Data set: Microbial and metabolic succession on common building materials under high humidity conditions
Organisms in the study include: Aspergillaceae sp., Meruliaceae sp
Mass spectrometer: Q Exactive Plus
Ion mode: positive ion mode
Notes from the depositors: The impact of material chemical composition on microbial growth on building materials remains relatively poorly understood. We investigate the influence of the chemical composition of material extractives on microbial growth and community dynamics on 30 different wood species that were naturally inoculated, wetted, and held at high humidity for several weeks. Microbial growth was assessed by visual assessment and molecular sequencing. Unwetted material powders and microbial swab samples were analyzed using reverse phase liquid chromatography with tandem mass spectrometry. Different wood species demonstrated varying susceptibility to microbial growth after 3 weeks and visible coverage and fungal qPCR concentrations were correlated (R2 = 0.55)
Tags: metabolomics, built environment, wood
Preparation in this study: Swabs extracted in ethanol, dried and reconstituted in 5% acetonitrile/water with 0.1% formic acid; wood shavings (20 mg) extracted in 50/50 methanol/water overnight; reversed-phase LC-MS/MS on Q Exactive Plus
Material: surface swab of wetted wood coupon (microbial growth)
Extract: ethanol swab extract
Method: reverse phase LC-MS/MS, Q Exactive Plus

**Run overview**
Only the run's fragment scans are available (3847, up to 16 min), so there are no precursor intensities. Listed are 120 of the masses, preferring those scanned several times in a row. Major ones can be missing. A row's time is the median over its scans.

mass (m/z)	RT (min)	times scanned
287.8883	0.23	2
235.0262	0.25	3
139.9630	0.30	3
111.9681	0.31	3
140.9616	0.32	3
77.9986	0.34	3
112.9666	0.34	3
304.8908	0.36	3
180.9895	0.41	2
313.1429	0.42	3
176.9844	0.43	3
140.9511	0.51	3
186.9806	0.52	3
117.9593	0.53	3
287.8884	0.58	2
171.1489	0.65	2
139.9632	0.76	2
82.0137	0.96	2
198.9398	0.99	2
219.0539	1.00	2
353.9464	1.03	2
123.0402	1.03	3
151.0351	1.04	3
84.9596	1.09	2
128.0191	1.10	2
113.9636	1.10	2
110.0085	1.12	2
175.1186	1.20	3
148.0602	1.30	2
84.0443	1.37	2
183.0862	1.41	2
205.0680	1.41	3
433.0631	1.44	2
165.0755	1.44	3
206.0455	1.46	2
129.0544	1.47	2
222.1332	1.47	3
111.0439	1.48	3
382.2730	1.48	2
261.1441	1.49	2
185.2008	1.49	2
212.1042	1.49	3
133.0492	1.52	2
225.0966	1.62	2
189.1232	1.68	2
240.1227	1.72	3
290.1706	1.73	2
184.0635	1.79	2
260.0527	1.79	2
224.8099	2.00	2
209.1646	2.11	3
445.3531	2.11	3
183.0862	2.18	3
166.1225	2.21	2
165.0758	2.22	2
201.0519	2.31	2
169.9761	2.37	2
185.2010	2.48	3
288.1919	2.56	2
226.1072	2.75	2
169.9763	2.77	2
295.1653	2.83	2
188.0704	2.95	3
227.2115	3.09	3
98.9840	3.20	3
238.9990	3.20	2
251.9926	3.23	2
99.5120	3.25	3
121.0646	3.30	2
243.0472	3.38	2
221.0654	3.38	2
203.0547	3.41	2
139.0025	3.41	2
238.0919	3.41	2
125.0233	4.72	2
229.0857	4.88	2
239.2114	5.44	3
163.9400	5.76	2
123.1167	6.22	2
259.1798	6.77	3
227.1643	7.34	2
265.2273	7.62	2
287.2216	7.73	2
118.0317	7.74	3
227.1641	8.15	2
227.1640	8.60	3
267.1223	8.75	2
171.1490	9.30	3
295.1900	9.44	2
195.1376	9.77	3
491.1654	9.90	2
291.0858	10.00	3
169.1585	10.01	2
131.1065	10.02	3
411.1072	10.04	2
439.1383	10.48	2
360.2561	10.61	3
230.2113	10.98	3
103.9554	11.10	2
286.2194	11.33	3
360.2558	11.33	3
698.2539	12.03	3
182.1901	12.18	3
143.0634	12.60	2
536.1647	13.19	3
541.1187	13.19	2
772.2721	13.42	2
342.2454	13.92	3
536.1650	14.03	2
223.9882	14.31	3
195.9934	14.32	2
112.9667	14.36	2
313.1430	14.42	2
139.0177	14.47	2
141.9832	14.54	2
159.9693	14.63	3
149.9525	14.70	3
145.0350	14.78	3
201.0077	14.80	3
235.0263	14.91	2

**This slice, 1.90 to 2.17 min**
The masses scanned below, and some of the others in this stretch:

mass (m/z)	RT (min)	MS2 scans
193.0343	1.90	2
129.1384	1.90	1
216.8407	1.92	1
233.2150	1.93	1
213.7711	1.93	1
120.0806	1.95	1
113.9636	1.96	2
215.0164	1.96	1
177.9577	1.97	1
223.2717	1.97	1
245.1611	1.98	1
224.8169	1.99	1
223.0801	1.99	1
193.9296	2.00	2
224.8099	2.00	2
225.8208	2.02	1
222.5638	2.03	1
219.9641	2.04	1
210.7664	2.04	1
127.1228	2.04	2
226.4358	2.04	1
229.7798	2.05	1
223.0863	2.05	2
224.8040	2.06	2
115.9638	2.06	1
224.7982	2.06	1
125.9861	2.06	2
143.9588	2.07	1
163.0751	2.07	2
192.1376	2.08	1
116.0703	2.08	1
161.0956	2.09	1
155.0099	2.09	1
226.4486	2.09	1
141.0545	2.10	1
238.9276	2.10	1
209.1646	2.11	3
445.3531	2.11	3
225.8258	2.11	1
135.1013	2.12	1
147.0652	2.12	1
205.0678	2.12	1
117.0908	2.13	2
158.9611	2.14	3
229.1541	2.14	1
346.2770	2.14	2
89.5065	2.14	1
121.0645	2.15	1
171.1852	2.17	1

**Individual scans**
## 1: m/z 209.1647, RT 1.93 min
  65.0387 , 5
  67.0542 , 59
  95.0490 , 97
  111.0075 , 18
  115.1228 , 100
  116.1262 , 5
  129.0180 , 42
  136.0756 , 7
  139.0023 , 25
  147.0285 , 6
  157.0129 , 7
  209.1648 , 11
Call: C12H21N2O+; most likely C12H20N2O as [M+H]+. No structure assigned. (p = 0.99).
Possible structures for C12H20N2O [M+H]+ (probability):
  1-(2,6-dimethylpiperazin-1-yl)hexa-2,4-dien-1-one, CC=CC=CC(=O)N1C(C)CNCC1C: 14%
  1-[(2R,5S)-2,5-dimethylpiperazin-1-yl]hexa-2,4-dien-1-one, CC=CC=CC(=O)N1CC(C)NCC1C: 11%
  1-(3,5-dimethylpiperazin-1-yl)hexa-2,4-dien-1-one, CC=CC=CC(=O)N1CC(C)NC(C)C1: 4%
  other: 71%
Peaks:
  209.1648 precursor
  136.0756 C8H10NO+ loss of C4H11N
  115.1228 C6H15N2+ loss of C6H6O
  95.0490 C6H7O+
  67.0542 C5H7+
  65.0387 C5H5+

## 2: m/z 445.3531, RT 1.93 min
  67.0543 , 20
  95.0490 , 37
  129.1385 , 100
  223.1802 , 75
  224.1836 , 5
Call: The ion is C26H45N4O2+. (p = 0.98).
Peaks:
  223.1802 C13H23N2O+
  129.1385 C7H17N2+
  95.0490 C6H7O+
  67.0543 C5H7+

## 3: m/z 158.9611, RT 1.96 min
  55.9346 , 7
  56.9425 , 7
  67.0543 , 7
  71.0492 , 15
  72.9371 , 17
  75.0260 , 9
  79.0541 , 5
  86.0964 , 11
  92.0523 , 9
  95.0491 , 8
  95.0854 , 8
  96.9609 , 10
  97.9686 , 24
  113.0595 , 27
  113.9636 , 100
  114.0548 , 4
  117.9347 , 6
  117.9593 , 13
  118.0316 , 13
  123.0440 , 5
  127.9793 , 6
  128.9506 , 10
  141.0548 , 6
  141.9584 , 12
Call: Reads as inorganic or metal-containing ion. (p = 0.80)

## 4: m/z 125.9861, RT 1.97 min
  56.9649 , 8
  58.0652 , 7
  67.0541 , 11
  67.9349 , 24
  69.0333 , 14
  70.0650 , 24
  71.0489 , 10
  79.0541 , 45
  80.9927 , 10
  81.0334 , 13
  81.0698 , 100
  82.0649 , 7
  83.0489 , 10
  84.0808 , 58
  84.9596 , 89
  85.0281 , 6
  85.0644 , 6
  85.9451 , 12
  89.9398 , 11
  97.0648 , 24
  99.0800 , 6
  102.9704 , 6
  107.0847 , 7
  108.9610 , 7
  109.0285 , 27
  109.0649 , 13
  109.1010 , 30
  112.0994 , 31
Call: No confident formula. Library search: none.

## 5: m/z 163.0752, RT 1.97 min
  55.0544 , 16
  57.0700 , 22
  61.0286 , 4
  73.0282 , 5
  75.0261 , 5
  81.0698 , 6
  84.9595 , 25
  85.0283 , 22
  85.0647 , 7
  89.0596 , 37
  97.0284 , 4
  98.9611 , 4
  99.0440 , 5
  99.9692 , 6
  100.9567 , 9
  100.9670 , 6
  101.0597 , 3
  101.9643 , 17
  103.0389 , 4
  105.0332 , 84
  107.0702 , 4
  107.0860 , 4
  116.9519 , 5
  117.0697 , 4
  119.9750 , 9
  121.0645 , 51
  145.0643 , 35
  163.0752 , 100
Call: The ion is C10H11O2+. (p = 1.00).
Peaks:
  163.0752 precursor
  145.0643 C10H9O+ loss of H2O
  121.0645 C8H9O+ loss of C2H2O
  117.0697 C9H9+ loss of CH2O2
  107.0860 C8H11+ loss of C2O2
  105.0332 C7H5O+ loss of C3H6O
  99.0440 C5H7O2+ loss of C5H4
  97.0284 C5H5O2+ loss of C5H6
  85.0283 C4H5O2+ loss of C6H6
  81.0698 C6H9+ loss of C4H2O2
  73.0282 C3H5O2+ loss of C7H6
  61.0286 C2H5O2+
  55.0544 C4H7+

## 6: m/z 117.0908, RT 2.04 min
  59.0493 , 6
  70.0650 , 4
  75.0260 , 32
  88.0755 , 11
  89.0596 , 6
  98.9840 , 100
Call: C6H13O2+; most likely C6H12O2 as [M+H]+. No structure assigned. Much of the strong signal is not assigned to this ion.

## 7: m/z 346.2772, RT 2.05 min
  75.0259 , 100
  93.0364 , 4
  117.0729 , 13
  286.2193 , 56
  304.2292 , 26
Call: Mass differences fit C3H6 to 304.2292. Tentative formulas, best first: C19H40NO2S+, score 0.25. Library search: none.

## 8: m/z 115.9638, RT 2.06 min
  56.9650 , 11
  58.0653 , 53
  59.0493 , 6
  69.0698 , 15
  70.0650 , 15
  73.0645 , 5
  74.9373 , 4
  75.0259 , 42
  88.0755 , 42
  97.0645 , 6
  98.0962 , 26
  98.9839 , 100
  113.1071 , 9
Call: No confident formula. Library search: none.

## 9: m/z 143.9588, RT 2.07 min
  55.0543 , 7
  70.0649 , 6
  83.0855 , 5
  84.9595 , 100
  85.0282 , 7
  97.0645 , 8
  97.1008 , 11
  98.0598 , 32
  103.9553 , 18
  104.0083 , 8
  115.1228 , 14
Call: No confident formula. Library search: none.

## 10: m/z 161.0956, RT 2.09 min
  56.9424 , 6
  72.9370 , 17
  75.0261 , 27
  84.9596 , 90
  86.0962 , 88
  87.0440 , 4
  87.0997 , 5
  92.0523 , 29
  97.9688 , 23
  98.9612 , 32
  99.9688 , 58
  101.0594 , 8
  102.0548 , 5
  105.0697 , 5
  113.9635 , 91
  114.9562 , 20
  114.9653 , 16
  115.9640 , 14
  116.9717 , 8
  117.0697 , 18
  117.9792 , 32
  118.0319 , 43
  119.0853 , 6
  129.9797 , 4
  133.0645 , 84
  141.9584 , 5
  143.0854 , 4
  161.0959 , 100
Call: Mass differences fit C2H4 to 133.0645. Fragments with one fitting formula: 119.0853 C9H11+, 117.0697 C9H9+, 105.0697 C8H9+, 86.0962 C5H12N+. No confident formula. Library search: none.

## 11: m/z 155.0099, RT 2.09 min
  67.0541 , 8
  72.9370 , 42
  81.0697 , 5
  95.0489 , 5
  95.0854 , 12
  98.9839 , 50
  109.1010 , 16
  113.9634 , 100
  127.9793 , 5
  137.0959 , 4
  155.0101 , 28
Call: The ion is C3H8O5P+. Much of the strong signal is not assigned to this ion.

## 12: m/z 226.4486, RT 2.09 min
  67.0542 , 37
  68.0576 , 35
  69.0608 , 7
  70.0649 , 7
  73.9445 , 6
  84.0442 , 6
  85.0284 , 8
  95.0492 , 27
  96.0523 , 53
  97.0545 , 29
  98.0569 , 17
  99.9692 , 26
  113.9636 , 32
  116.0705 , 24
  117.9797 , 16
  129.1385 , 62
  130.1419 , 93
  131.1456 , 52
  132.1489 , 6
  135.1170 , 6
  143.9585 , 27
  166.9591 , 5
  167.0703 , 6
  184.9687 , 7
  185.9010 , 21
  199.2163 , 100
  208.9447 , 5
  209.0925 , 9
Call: No confident formula. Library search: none.

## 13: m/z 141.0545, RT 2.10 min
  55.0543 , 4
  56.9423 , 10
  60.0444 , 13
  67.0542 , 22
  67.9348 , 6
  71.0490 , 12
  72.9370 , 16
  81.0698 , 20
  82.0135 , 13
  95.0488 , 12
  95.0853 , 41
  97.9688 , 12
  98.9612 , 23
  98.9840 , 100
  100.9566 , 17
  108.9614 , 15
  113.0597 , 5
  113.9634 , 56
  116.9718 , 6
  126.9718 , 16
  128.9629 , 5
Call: C7H9O3+; most likely C7H8O3 as [M+H]+. No structure assigned. Much of the strong signal is not assigned to this ion.

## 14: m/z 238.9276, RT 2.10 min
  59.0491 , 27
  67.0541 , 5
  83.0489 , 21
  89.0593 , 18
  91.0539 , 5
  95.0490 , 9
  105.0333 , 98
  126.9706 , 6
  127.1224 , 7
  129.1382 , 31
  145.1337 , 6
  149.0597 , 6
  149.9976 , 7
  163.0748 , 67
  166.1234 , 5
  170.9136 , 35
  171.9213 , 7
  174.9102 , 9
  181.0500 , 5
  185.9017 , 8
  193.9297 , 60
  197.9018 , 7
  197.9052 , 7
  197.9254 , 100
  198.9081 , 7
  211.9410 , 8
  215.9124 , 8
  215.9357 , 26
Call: No confident formula. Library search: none.

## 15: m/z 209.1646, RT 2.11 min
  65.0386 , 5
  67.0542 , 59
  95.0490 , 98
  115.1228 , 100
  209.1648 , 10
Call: The ion is C12H21N2O+. (p = 1.00).
Peaks:
  209.1648 precursor
  115.1228 C6H15N2+ loss of C6H6O
  95.0490 C6H7O+
  67.0542 C5H7+
  65.0386 C5H5+

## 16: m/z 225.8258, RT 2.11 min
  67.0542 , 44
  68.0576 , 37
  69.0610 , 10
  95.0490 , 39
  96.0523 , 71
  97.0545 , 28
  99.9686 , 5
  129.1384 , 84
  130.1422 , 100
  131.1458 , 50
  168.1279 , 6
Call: No confident formula. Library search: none.

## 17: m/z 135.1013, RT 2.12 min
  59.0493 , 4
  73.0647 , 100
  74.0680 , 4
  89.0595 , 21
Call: [M+H]+ of C6H14O3, probably 2-(2-Ethoxyethoxy)ethanol, CCOCCOCCO. (p = 0.80). Likely class: Organooxygen compounds.
Possible structures for C6H14O3 [M+H]+ (probability):
  2-(2-Ethoxyethoxy)ethanol, CCOCCOCCO: 80%
  other: 20%
Peaks:
  89.0595 C4H9O2+ loss of C2H6O
  73.0647 C4H9O+ (*CCOCC)
  59.0493 C3H7O+ loss of C3H8O2

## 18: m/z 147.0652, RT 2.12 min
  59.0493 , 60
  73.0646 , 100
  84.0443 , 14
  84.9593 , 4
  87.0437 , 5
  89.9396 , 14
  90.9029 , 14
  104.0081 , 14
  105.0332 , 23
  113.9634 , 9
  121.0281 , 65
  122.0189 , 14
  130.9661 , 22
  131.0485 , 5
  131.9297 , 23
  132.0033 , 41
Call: C6H11O4+; most likely C6H10O4 as [M+H]+. No structure assigned. Much of the strong signal is not assigned to this ion.

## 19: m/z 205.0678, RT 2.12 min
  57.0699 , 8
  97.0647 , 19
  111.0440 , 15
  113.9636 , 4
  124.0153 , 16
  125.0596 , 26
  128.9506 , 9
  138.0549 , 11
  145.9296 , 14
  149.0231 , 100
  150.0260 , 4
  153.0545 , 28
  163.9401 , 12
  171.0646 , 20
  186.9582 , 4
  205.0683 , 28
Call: The ion is C6H14NaO6+. Another ion of the same compound would help confirm this. Much of the strong signal is not assigned to this ion.

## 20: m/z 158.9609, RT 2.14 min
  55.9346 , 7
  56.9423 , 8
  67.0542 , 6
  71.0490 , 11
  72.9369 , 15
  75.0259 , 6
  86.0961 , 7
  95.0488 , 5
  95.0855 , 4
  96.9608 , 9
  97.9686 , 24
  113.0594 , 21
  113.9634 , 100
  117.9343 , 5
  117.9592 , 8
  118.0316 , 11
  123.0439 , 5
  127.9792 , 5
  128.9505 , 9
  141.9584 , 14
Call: Reads as inorganic or metal-containing ion. (p = 0.80)

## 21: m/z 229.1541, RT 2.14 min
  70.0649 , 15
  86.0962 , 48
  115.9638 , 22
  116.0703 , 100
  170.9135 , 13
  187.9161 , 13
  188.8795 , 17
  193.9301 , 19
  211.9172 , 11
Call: [M+H]+ of C11H20N2O3; a weak lead is H-Ile-Pro-OH, CCC(C)C(N)C(=O)N1CCCC1C(=O)O or something close to it. (p = 0.51). Likely class: Carboxylic acids and derivatives.
Possible structures for C11H20N2O3 [M+H]+ (probability):
  H-Ile-Pro-OH, CCC(C)C(N)C(=O)N1CCCC1C(=O)O: 36%
  Leucylproline, CC(C)CC(N)C(=O)N1CCCC1C(=O)O: 10%
  other: 54%
Peaks:
  116.0703 C5H10NO2+
  86.0962 C5H12N+
  70.0649 C4H8N+

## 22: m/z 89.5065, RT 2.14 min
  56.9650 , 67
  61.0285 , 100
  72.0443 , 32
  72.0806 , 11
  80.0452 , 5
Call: No confident formula. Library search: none.

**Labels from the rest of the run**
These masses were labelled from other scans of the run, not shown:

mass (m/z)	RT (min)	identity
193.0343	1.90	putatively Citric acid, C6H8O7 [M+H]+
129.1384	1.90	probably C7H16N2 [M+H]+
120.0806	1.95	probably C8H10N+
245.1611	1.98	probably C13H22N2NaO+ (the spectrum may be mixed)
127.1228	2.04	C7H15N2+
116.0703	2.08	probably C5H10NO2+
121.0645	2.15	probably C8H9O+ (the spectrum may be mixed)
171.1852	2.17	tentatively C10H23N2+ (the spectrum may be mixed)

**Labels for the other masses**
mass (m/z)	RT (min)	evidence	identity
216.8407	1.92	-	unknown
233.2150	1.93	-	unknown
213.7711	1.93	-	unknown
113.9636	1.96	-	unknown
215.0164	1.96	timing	probably [M+Na]+ of the molecule that gives 193.0343 (putatively Citric acid)
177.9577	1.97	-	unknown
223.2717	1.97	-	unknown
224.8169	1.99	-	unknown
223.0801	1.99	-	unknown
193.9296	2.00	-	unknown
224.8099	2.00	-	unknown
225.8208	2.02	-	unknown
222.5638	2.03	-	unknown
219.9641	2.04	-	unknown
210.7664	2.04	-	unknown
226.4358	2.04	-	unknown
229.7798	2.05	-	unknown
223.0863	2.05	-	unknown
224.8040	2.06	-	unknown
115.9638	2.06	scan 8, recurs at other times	unknown (perhaps background, or a peak's tail)
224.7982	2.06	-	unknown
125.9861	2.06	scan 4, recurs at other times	unknown (perhaps background, or a peak's tail)
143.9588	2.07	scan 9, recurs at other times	unknown (perhaps background, or a peak's tail)
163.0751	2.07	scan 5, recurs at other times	C10H11O2+ (perhaps background, or a peak's tail)
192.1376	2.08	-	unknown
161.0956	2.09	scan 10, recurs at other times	unknown (perhaps background, or a peak's tail)
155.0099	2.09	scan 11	probably C3H8O5P+ (the spectrum may be mixed)
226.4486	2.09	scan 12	unknown
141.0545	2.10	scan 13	probably C7H8O3 [M+H]+ (the spectrum may be mixed)
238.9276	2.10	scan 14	unknown
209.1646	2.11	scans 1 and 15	probably C12H20N2O [M+H]+
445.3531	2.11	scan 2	C26H45N4O2+
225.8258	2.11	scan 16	unknown
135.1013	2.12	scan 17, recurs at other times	likely 2-(2-Ethoxyethoxy)ethanol, C6H14O3 [M+H]+, usually a lab contaminant (perhaps background, or a peak's tail)
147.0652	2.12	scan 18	probably C6H10O4 [M+H]+ (the spectrum may be mixed)
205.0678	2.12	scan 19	probably C6H14NaO6+ (the spectrum may be mixed)
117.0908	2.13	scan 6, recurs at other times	probably C6H12O2 [M+H]+ (the spectrum may be mixed) (perhaps background, or a peak's tail)
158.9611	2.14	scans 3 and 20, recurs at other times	probably an inorganic or metal-containing ion (perhaps background, or a peak's tail)
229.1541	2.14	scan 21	tentatively H-Ile-Pro-OH or an isomer, C11H20N2O3 [M+H]+
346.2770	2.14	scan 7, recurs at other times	unknown (perhaps background, or a peak's tail)
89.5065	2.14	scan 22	unknown

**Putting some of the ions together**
- At 1.90 min, 2 masses probably come from one molecule, putatively Citric acid (C6H8O7): 193.0343 [M+H]+ and 215.0164 [M+Na]+.